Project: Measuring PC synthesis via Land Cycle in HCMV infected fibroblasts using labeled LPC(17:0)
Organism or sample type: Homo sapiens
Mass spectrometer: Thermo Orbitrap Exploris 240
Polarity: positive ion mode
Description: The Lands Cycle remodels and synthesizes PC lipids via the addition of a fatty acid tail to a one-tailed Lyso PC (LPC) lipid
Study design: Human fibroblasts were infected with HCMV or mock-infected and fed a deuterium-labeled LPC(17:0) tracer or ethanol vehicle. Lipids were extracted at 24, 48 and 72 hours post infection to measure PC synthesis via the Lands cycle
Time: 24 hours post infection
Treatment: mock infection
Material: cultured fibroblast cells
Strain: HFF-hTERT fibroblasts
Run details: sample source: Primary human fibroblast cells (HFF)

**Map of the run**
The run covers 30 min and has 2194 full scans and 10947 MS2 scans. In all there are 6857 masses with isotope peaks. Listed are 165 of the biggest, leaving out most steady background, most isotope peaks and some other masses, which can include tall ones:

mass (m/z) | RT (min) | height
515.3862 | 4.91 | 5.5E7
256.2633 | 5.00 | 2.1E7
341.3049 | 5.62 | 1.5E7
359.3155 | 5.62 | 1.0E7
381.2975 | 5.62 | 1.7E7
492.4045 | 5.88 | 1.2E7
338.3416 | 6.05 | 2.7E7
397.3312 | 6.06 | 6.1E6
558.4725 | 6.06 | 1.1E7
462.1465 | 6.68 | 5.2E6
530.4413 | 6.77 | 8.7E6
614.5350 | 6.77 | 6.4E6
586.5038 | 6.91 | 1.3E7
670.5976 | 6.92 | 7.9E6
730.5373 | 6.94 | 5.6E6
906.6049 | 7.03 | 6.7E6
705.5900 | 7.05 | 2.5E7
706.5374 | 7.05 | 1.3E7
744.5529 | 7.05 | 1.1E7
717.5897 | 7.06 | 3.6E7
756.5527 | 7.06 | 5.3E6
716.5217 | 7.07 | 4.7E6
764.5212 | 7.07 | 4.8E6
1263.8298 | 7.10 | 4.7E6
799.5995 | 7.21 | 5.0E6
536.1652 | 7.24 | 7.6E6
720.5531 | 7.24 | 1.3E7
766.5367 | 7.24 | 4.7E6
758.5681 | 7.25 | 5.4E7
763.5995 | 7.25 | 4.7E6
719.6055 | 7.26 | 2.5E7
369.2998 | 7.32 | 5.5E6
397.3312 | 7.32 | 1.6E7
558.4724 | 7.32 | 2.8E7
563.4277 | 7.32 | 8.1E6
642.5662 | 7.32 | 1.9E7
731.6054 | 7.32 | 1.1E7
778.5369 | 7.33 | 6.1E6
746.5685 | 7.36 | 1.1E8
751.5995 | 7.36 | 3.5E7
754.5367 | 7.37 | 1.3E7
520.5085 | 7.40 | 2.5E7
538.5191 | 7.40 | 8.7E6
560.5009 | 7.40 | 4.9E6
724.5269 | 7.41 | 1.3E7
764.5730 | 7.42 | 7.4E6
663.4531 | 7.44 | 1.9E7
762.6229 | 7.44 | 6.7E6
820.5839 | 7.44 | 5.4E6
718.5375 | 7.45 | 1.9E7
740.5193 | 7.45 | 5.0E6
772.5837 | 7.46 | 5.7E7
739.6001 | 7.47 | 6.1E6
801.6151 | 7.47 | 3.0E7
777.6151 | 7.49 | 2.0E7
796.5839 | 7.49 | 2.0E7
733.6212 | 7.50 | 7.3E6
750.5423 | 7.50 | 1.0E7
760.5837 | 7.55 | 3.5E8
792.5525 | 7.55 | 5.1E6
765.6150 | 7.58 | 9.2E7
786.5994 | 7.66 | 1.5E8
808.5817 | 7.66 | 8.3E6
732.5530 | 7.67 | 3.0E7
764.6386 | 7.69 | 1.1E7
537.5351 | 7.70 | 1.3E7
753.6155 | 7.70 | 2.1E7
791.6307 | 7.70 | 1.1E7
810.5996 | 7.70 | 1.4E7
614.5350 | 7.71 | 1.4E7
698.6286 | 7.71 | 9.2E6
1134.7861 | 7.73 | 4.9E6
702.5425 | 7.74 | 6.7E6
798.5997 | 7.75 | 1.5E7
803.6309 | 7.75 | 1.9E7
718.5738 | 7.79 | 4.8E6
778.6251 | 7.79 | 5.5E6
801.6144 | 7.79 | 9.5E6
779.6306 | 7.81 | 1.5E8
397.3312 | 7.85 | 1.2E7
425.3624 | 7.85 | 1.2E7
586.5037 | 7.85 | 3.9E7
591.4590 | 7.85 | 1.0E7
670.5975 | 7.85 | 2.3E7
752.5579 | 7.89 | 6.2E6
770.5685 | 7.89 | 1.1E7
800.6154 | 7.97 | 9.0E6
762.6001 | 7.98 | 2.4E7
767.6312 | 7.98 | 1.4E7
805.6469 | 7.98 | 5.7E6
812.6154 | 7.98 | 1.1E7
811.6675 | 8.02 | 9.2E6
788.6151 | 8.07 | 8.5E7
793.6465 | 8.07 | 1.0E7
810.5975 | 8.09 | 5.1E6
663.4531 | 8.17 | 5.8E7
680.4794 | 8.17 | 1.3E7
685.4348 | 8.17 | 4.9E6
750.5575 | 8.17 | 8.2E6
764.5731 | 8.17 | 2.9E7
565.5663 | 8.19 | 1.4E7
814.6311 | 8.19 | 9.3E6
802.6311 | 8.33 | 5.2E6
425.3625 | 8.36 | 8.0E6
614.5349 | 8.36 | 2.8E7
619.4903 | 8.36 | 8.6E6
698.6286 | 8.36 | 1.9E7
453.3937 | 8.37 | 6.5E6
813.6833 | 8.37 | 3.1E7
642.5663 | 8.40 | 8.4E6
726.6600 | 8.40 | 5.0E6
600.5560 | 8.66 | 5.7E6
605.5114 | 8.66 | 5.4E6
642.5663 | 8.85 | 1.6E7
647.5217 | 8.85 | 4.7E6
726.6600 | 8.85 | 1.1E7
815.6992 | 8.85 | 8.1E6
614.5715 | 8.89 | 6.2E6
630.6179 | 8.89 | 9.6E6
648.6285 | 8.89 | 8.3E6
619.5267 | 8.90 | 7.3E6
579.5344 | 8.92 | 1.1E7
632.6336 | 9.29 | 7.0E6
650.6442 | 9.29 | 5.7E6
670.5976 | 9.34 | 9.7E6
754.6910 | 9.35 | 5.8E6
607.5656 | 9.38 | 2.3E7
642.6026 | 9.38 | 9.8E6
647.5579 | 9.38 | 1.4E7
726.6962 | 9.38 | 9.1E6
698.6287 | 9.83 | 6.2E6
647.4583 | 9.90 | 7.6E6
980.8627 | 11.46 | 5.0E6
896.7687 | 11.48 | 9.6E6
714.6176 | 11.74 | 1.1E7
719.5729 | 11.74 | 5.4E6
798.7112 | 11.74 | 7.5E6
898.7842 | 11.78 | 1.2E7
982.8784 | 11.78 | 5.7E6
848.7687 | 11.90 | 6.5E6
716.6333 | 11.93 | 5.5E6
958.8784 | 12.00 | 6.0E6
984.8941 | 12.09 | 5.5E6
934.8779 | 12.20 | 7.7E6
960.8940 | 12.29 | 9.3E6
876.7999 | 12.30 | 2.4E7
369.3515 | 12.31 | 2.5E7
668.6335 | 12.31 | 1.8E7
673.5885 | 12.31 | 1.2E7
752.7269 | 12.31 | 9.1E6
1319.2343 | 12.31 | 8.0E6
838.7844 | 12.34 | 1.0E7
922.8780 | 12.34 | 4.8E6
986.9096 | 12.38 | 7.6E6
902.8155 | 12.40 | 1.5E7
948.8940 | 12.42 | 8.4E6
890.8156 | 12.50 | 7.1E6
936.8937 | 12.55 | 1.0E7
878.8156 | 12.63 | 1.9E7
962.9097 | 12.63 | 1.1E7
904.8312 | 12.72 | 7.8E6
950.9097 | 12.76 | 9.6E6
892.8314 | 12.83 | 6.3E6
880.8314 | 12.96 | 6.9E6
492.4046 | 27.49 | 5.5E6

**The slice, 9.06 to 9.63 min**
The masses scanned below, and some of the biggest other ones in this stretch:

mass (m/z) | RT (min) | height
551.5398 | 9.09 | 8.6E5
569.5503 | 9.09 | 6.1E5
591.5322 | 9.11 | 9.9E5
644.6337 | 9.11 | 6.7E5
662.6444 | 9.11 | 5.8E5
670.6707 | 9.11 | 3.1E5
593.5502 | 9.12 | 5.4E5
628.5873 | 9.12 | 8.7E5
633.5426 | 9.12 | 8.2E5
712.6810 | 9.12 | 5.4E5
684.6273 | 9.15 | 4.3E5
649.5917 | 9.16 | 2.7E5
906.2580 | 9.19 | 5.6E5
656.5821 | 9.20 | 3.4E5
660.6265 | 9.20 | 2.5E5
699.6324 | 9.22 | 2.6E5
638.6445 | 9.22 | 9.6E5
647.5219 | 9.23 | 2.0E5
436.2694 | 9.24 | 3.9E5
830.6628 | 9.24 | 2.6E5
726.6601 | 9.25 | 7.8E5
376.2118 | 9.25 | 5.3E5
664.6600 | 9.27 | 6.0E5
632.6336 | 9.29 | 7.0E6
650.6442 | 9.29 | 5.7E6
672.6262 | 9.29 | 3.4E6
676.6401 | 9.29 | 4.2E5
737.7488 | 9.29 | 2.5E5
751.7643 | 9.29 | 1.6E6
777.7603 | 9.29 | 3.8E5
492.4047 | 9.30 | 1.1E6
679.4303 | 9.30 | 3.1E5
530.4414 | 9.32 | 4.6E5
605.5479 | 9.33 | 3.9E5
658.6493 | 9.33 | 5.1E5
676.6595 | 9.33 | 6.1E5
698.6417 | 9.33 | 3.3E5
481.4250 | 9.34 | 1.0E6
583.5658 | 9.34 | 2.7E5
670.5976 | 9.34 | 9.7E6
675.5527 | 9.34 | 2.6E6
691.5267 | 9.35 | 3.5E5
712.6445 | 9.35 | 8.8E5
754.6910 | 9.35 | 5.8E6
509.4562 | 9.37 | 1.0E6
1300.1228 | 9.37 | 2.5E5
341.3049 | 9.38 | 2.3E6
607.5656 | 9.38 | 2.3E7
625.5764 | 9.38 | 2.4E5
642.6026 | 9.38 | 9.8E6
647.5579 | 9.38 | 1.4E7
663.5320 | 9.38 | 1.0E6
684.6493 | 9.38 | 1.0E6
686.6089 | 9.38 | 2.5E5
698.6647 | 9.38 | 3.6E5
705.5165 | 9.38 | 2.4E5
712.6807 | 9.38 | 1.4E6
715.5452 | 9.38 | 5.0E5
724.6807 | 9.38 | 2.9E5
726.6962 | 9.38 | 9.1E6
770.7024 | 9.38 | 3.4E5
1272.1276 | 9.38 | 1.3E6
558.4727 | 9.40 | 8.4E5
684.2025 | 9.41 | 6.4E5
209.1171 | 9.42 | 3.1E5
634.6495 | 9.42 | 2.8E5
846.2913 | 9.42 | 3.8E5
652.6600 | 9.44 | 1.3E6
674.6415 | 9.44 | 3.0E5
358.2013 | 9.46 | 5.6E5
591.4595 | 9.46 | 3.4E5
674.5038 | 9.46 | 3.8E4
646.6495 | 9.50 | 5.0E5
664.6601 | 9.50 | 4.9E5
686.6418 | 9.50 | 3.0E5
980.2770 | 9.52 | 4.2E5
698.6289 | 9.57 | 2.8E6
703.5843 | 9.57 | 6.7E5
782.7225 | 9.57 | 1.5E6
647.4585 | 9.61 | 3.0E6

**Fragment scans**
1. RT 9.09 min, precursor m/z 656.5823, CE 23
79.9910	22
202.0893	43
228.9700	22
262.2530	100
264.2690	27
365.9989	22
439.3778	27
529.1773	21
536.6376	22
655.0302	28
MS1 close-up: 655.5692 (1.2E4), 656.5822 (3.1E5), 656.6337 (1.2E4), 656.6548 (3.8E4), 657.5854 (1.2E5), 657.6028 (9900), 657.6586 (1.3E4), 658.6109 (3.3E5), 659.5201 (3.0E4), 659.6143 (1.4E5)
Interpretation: Tentative composition C39H78NO6+.

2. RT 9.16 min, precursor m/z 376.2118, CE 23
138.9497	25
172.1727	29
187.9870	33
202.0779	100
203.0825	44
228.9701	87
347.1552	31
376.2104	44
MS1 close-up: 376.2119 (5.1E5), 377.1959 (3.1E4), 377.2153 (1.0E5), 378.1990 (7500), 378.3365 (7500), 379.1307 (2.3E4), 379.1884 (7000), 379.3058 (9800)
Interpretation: Tentative composition C21H30NO5+. A better scan would help confirm this. Some main peaks are unassigned, so the spectrum may be mixed.

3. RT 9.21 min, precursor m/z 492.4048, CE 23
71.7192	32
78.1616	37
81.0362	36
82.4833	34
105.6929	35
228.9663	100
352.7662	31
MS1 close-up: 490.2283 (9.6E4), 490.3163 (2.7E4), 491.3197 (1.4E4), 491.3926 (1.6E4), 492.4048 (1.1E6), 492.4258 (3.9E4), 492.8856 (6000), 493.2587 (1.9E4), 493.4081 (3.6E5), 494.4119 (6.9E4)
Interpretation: Tentative composition C30H54NO4+. A better scan would help confirm this. Some main peaks are unassigned, so the spectrum may be mixed.

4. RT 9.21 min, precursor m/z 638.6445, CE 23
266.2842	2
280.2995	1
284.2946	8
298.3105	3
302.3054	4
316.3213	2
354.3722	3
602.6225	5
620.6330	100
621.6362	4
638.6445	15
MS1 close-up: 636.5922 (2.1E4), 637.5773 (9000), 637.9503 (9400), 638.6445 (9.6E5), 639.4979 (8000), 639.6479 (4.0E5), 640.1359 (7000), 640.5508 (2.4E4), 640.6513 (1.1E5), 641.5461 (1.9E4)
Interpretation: Likely the lipid Cer 41:0;O2 (C41H83NO3, [M+H]+). Confidence 0.81.
Peak formulas, by exact mass:
284.2946 = C18H38NO+
302.3054 = C18H40NO2+
602.6225 = C41H80NO+ loss of 2 H2O
620.6330 = C41H82NO2+ loss of H2O
638.6445 = C41H84NO3+ (precursor)

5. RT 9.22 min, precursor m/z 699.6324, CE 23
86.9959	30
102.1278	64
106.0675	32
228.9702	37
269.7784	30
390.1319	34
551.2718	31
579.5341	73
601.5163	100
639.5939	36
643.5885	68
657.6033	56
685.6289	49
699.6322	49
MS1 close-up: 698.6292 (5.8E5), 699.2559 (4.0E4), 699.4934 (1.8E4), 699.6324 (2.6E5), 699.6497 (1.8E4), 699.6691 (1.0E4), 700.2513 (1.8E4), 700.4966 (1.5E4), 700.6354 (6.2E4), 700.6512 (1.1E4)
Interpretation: Reads as inorganic or metal-containing ion. Confidence 0.65.

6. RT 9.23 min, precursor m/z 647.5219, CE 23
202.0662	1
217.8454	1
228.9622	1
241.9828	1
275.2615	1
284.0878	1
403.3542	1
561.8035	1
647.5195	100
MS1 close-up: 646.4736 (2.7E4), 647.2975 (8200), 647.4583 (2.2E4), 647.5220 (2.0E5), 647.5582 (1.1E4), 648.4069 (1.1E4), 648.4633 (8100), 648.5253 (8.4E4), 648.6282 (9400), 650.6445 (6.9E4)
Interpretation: Ion formula C38H72NaO6+; adduct and structure open. This ion alone may not settle the call.

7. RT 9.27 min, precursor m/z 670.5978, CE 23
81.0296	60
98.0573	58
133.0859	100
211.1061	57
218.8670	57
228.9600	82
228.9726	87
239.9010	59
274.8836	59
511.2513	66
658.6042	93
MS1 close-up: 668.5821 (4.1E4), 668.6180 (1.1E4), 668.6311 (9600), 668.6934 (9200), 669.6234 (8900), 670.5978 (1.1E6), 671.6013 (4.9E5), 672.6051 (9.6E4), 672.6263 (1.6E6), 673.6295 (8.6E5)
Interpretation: Ion formula C40H80NO6+; adduct and structure open. A better scan would help confirm this. Some main peaks are unassigned, so the spectrum may be mixed.

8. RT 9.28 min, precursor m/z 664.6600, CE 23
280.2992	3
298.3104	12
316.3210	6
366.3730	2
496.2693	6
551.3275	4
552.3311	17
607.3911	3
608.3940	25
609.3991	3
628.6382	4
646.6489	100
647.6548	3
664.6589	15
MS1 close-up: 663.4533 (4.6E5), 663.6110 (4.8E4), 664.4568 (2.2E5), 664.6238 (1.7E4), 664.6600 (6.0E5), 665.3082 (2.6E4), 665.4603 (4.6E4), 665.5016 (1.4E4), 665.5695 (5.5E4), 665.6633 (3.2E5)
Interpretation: Tentatively the lipid Cer 43:1;O2 (C43H85NO3, [M+H]+). Confidence 0.59.
Peak formulas, by exact mass:
298.3104 = C19H40NO+
316.3210 = C19H42NO2+
628.6382 = C43H82NO+ loss of 2 H2O
646.6489 = C43H84NO2+ loss of H2O
664.6589 = C43H86NO3+ (precursor)

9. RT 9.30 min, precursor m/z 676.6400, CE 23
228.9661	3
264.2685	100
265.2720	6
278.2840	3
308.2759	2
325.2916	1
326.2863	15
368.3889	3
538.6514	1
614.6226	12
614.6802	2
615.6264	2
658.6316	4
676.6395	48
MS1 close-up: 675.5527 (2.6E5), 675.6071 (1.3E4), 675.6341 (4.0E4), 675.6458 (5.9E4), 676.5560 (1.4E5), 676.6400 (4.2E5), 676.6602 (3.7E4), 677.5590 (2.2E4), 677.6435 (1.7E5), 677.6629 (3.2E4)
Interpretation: Ranked ion formulas (unconfirmed): C47H82NO+ 0.51. If right, neutral C47H81NO, [M+H]+.

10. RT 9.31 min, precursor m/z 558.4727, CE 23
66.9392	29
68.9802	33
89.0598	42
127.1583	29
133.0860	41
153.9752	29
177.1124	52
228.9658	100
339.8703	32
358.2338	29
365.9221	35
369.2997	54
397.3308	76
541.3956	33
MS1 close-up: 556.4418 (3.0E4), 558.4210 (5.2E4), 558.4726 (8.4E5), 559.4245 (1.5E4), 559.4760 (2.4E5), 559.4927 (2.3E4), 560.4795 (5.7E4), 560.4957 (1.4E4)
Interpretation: Tentative composition C32H64NO6+.

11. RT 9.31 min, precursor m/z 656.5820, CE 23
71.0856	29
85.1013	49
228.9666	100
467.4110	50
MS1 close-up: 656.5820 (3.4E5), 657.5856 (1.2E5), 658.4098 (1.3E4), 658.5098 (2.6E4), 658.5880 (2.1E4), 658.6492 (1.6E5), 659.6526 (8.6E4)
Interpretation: Tentative composition C39H78NO6+.

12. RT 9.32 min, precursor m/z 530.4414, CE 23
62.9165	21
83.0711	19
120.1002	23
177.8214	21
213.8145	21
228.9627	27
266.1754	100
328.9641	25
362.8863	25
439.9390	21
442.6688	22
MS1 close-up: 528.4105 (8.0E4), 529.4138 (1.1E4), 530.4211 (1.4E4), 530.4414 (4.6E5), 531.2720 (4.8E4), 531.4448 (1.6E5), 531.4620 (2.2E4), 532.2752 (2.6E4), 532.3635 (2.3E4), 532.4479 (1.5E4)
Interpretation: Tentative composition C30H60NO6+. A better scan would help confirm this. Some main peaks are unassigned, so the spectrum may be mixed.

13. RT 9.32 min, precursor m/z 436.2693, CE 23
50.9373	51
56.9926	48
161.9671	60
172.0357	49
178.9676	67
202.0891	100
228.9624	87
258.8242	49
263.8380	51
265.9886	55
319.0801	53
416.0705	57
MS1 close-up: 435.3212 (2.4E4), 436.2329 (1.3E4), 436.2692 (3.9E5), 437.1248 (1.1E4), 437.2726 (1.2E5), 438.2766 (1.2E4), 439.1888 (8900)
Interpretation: Tentative composition C24H38NO6+. A better scan would help confirm this. Some main peaks are unassigned, so the spectrum may be mixed.

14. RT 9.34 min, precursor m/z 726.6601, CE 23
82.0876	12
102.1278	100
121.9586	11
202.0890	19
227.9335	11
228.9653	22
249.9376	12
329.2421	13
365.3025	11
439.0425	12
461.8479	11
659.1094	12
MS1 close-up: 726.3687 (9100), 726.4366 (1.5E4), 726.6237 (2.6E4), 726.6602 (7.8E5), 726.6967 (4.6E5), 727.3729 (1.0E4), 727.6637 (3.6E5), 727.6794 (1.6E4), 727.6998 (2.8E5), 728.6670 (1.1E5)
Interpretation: Tentative composition C44H88NO6+.

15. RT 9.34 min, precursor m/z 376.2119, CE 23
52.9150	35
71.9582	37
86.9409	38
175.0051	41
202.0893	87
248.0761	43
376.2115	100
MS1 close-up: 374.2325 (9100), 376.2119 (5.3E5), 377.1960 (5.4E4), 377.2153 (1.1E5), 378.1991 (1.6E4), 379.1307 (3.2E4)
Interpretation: Tentative composition C21H30NO5+. A better scan would help confirm this. Some main peaks are unassigned, so the spectrum may be mixed.

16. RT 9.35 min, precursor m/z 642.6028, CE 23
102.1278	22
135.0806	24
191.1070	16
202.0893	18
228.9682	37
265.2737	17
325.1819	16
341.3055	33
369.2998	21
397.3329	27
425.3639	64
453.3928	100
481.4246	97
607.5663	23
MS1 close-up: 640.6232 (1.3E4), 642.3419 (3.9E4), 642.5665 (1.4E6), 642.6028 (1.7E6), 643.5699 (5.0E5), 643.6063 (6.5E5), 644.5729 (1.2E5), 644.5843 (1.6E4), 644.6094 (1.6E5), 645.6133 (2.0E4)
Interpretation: Ion formula C39H80NO5+; adduct and structure open. Some main peaks are unassigned, so the spectrum may be mixed.

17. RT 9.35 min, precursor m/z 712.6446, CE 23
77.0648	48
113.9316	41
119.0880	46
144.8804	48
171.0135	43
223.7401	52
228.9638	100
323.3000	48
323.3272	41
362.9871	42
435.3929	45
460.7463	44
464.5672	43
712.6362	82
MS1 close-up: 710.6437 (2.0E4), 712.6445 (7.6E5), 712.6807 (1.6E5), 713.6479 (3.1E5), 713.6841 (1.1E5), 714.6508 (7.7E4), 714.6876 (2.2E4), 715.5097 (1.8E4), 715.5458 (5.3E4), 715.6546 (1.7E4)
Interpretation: Tentative composition C43H86NO6+. A better scan would help confirm this. Some main peaks are unassigned, so the spectrum may be mixed.

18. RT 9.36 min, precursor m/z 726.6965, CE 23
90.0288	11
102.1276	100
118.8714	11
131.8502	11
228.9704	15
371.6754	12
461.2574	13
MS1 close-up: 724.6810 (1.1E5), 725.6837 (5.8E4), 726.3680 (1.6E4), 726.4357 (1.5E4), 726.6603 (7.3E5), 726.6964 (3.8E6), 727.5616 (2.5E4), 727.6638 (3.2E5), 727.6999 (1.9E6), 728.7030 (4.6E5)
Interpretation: Likely the lipid Cer 45:0;O4 (C45H91NO5, [M+H]+). A better scan would help confirm this. Confidence 0.85.
Peak formulas, by exact mass:
102.1276 = C6H16N+

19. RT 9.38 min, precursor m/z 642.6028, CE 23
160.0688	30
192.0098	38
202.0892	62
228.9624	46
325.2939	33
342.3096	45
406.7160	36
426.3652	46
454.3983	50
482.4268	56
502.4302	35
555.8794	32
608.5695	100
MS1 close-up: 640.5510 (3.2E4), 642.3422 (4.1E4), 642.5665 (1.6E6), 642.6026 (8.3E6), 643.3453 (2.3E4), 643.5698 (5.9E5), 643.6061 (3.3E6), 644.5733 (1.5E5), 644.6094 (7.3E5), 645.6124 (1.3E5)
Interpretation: Ion formula C39H80NO5+; adduct and structure open. A better scan would help confirm this. Some main peaks are unassigned, so the spectrum may be mixed.

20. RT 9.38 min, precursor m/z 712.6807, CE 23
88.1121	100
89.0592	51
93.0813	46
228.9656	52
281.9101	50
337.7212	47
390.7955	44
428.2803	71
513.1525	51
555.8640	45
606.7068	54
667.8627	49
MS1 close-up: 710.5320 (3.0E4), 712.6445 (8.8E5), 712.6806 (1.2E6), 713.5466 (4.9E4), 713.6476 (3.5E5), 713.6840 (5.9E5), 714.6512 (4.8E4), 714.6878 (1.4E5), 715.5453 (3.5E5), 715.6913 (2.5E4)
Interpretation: Tentative composition C44H90NO5+.

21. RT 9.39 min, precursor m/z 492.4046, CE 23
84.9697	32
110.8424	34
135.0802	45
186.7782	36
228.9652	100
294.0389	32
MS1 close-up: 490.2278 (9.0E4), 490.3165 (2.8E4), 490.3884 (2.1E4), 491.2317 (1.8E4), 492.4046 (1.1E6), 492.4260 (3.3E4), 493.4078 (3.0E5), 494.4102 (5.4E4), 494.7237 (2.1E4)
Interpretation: Tentative composition C30H54NO4+. A better scan would help confirm this. Some main peaks are unassigned, so the spectrum may be mixed.

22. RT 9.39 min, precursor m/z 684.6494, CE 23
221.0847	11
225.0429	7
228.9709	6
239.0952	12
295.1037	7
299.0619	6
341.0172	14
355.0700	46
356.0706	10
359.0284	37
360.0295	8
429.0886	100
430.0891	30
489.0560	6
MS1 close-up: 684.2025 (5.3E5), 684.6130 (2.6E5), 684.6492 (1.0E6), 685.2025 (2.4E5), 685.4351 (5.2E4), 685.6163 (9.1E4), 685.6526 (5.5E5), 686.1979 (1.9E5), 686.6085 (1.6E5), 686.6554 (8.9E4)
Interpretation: Tentative composition C42H86NO5+. This spectrum alone may not be enough to confirm it. Some main peaks are unassigned, so the spectrum may be mixed. The spectrum may be mixed.

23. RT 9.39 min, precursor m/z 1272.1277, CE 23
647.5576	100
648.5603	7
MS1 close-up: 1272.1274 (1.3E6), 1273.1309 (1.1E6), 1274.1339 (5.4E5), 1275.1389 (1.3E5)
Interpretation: Comes out with scan 16, and the two masses fit one molecule, C39H76O5, as [M+NH4]+ there and [2M+Na]+ here. That would make the ion C78H152NaO10+.

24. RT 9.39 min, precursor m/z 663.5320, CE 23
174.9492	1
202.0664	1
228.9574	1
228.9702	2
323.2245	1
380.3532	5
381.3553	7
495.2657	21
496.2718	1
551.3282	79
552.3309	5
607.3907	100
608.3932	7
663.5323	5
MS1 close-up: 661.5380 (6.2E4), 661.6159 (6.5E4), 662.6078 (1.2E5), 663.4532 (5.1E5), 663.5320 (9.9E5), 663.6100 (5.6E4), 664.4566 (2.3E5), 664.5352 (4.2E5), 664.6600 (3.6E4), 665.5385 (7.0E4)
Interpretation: Appears at about the same time as scan 16, and together they fit one molecule, C39H76O5, as [M+NH4]+ there and [M+K]+ here. That would make the ion C39H76KO5+.

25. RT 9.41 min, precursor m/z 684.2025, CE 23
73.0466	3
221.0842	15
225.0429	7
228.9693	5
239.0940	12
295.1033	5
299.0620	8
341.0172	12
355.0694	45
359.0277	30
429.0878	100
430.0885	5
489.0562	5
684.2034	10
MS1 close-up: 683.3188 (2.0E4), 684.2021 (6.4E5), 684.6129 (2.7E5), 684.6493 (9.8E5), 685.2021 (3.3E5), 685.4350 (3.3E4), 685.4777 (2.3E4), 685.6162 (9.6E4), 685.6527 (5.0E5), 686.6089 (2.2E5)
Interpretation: Reads as siloxane background ion. Confidence 0.95. The spectrum may be mixed.

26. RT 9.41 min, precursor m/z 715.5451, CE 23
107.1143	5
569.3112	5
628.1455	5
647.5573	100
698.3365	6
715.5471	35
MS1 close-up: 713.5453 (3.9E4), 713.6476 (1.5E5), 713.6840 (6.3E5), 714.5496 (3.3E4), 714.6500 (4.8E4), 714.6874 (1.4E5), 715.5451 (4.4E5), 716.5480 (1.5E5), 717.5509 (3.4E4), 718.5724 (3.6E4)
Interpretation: Ranked ion formulas (unconfirmed): C39H75N2O9+ 0.15.

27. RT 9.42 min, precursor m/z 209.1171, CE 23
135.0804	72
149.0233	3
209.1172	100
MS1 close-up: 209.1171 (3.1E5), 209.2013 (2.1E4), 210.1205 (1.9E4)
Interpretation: Likely formula C12H16O3 ([M+H]+, ion C12H17O3+). Confidence 0.84.
Peak formulas, by exact mass:
135.0804 = C9H11O+ loss of C3H6O2
209.1172 = C12H17O3+ (precursor)

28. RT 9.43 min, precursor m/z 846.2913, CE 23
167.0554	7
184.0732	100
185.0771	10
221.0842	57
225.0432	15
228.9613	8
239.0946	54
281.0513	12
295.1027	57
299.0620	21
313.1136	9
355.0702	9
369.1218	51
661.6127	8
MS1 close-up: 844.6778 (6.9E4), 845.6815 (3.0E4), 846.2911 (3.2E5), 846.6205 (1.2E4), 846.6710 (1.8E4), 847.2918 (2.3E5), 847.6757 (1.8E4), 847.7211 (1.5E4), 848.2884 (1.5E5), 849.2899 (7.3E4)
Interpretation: Not annotated.

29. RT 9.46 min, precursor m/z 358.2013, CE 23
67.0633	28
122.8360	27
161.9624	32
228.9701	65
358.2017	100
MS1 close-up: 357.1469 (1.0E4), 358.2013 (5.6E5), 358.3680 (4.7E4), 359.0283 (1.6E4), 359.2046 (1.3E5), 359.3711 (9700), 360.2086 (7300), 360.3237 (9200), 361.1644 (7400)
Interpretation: Tentative composition C21H28NO4+. A better scan would help confirm this.

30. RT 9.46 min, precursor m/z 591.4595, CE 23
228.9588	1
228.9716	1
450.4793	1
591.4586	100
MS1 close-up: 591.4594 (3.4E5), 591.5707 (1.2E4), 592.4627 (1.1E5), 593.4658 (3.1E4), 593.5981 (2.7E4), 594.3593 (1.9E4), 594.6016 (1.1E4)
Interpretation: Tentative composition C34H64NaO6+. This ion alone may not settle the call.

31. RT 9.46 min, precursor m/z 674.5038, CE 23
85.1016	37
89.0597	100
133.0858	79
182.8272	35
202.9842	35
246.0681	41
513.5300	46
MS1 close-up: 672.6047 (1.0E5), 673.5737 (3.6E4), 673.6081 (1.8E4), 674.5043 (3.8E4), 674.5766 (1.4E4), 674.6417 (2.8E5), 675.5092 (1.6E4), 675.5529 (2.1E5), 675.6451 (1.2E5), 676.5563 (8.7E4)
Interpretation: Tentative composition C33H72NO12+. Confidence 0.57. The spectrum may be mixed.
Peak formulas, by exact mass:
85.1016 = C6H13+
89.0597 = C4H9O2+
133.0858 = C6H13O3+

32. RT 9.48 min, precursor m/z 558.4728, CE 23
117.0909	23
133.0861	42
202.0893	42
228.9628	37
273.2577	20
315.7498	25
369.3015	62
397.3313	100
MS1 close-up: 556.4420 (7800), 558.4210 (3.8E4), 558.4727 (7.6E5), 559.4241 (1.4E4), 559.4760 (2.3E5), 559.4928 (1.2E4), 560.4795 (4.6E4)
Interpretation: Tentative composition C32H64NO6+.
Peak formulas, by exact mass:
117.0909 = C6H13O2+
273.2577 = C20H33+
397.3313 = C24H45O4+ loss of C8H19NO2

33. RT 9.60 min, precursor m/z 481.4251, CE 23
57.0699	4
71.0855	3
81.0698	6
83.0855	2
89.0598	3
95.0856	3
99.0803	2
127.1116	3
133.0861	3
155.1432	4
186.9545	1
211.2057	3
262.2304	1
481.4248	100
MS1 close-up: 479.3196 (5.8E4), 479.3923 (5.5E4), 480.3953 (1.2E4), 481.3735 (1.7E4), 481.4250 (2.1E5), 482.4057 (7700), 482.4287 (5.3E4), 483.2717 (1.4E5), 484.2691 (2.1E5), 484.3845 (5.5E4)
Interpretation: Tentative composition C30H57O4+.
Peak formulas, by exact mass:
57.0699 = C4H9+
71.0855 = C5H11+
81.0698 = C6H9+
83.0855 = C6H11+
95.0856 = C7H11+
99.0803 = C6H11O+
127.1116 = C8H15O+
155.1432 = C10H19O+
211.2057 = C14H27O+
481.4248 = C30H57O4+ (precursor)

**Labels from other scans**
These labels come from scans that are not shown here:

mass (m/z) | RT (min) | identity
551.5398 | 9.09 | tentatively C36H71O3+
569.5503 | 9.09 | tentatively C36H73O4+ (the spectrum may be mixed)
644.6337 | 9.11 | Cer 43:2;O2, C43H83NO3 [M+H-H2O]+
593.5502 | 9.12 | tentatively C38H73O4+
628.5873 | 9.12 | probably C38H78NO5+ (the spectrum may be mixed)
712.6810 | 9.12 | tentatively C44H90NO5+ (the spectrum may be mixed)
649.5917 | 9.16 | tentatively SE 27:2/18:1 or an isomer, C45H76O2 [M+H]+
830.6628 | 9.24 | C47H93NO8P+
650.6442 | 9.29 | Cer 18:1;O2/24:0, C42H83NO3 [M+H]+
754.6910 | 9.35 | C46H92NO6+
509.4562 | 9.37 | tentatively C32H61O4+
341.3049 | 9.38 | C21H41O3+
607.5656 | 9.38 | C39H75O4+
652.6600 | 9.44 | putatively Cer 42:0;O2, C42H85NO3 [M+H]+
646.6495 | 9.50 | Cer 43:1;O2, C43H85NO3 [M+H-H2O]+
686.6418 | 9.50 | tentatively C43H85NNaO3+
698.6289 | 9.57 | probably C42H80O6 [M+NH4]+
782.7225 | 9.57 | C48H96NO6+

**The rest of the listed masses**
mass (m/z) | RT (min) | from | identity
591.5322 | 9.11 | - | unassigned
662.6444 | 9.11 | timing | probably [M+H]+ of the molecule that gives 644.6337 (Cer 43:2;O2)
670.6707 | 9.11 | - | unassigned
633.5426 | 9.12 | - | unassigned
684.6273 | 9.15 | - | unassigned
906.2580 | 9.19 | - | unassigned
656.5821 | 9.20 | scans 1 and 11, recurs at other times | tentatively C39H78NO6+ (perhaps background, or a peak's tail)
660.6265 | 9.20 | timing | probably [M+Na]+ of the molecule that gives 638.6445 (likely Cer 41:0;O2)
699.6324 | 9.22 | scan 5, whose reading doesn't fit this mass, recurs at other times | unassigned (perhaps background, or a peak's tail)
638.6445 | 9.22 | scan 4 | likely Cer 41:0;O2, C41H83NO3 [M+H]+
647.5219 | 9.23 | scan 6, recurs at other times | probably C38H72NaO6+ (perhaps background, or a peak's tail)
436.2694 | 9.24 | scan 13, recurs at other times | tentatively C24H38NO6+ (the spectrum may be mixed) (perhaps background, or a peak's tail)
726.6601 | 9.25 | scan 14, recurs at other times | tentatively C44H88NO6+ (perhaps background, or a peak's tail)
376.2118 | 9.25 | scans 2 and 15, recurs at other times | tentatively C21H30NO5+ (the spectrum may be mixed) (perhaps background, or a peak's tail)
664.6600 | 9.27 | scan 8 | tentatively Cer 43:1;O2, C43H85NO3 [M+H]+
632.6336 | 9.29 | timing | probably [M+H-H2O]+ of the molecule that gives 650.6442 (Cer 18:1;O2/24:0)
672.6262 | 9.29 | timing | probably [M+Na]+ of the molecule that gives 650.6442 (Cer 18:1;O2/24:0)
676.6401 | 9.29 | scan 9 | unassigned
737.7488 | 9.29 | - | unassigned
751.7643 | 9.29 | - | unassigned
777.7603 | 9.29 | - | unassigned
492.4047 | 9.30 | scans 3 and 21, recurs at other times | tentatively C30H54NO4+ (the spectrum may be mixed) (perhaps background, or a peak's tail)
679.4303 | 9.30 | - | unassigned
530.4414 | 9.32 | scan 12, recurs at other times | tentatively C30H60NO6+ (the spectrum may be mixed) (perhaps background, or a peak's tail)
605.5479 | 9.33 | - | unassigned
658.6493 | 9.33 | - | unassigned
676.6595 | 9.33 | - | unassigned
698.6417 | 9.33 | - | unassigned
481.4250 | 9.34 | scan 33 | tentatively C30H57O4+
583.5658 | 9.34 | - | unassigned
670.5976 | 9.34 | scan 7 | probably C40H80NO6+ (the spectrum may be mixed), which with 675.5527 and 691.5267 fits [M+NH4]+ of C40H76O6
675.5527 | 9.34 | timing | probably [M+Na]+ of the molecule that gives 670.5976 (C40H76O6)
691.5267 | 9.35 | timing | probably [M+K]+ of the molecule that gives 670.5976 (C40H76O6)
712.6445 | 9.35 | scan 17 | tentatively C43H86NO6+ (the spectrum may be mixed)
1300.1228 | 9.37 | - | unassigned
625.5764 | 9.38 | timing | probably [M+H]+ of the molecule that gives 642.6026 (C39H76O5)
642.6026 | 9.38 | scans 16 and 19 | probably C39H80NO5+ (the spectrum may be mixed), which with 625.5764, 647.5579, 663.5320 and 1272.1276 fits [M+NH4]+ of C39H76O5
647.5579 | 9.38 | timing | probably [M+Na]+ of the molecule that gives 642.6026 (C39H76O5)
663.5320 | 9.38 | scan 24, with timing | probably [M+K]+ of the molecule that gives 642.6026 (C39H76O5)
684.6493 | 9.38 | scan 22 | tentatively C42H86NO5+ (the spectrum may be mixed)
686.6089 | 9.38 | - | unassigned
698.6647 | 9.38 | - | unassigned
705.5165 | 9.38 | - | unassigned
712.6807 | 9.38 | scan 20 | tentatively C44H90NO5+
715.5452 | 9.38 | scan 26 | unassigned
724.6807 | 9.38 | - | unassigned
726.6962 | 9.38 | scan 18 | likely Cer 45:0;O4, C45H91NO5 [M+H]+
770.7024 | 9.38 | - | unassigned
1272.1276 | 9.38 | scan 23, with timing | probably [2M+Na]+ of the molecule that gives 642.6026 (C39H76O5)
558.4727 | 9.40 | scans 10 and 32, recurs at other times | tentatively C32H64NO6+ (perhaps background, or a peak's tail)
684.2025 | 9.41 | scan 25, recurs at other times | probably a siloxane background ion (perhaps background, or a peak's tail)
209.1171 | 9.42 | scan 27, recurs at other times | probably C12H16O3 [M+H]+ (perhaps background, or a peak's tail)
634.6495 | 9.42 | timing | probably [M+H-H2O]+ of the molecule that gives 652.6600 (putatively Cer 42:0;O2)
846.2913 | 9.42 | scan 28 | unassigned
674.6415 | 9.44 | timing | probably [M+Na]+ of the molecule that gives 652.6600 (putatively Cer 42:0;O2)
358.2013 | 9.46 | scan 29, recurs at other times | tentatively C21H28NO4+ (perhaps background, or a peak's tail)
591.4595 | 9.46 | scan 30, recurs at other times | tentatively C34H64NaO6+ (perhaps background, or a peak's tail)
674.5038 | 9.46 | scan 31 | tentatively C33H72NO12+ (the spectrum may be mixed)
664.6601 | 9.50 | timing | probably [M+H]+ of the molecule that gives 646.6495 (Cer 43:1;O2)
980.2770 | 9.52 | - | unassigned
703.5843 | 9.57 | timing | probably [M+Na]+ of the molecule that gives 698.6289 (C42H80O6)
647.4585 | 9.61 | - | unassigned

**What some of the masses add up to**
- At 9.11 min, 2 masses probably come from one molecule, Cer 43:2;O2 (C43H83NO3): 644.6337 [M+H-H2O]+ and 662.6444 [M+H]+.
- At 9.22 min, 2 masses probably come from one molecule, likely Cer 41:0;O2 (C41H83NO3): 638.6445 [M+H]+ and 660.6265 [M+Na]+.
- At 9.29 min, 3 masses probably come from one molecule, Cer 18:1;O2/24:0 (C42H83NO3): 650.6442 [M+H]+, 672.6262 [M+Na]+ and 632.6336 [M+H-H2O]+.
- At 9.34 min, 3 masses probably come from one molecule, C40H76O6: 670.5976 [M+NH4]+, 675.5527 [M+Na]+ and 691.5267 [M+K]+.
- At 9.38 min, 5 masses probably come from one molecule, C39H76O5: 642.6026 [M+NH4]+, 625.5764 [M+H]+, 647.5579 [M+Na]+, 663.5320 [M+K]+ and 1272.1276 [2M+Na]+.
- At 9.44 min, 3 masses probably come from one molecule, putatively Cer 42:0;O2 (C42H85NO3): 652.6600 [M+H]+, 674.6415 [M+Na]+ and 634.6495 [M+H-H2O]+.
- At 9.50 min, 2 masses probably come from one molecule, Cer 43:1;O2 (C43H85NO3): 646.6495 [M+H-H2O]+ and 664.6601 [M+H]+.
- At 9.57 min, 2 masses probably come from one molecule, C42H80O6: 698.6289 [M+NH4]+ and 703.5843 [M+Na]+.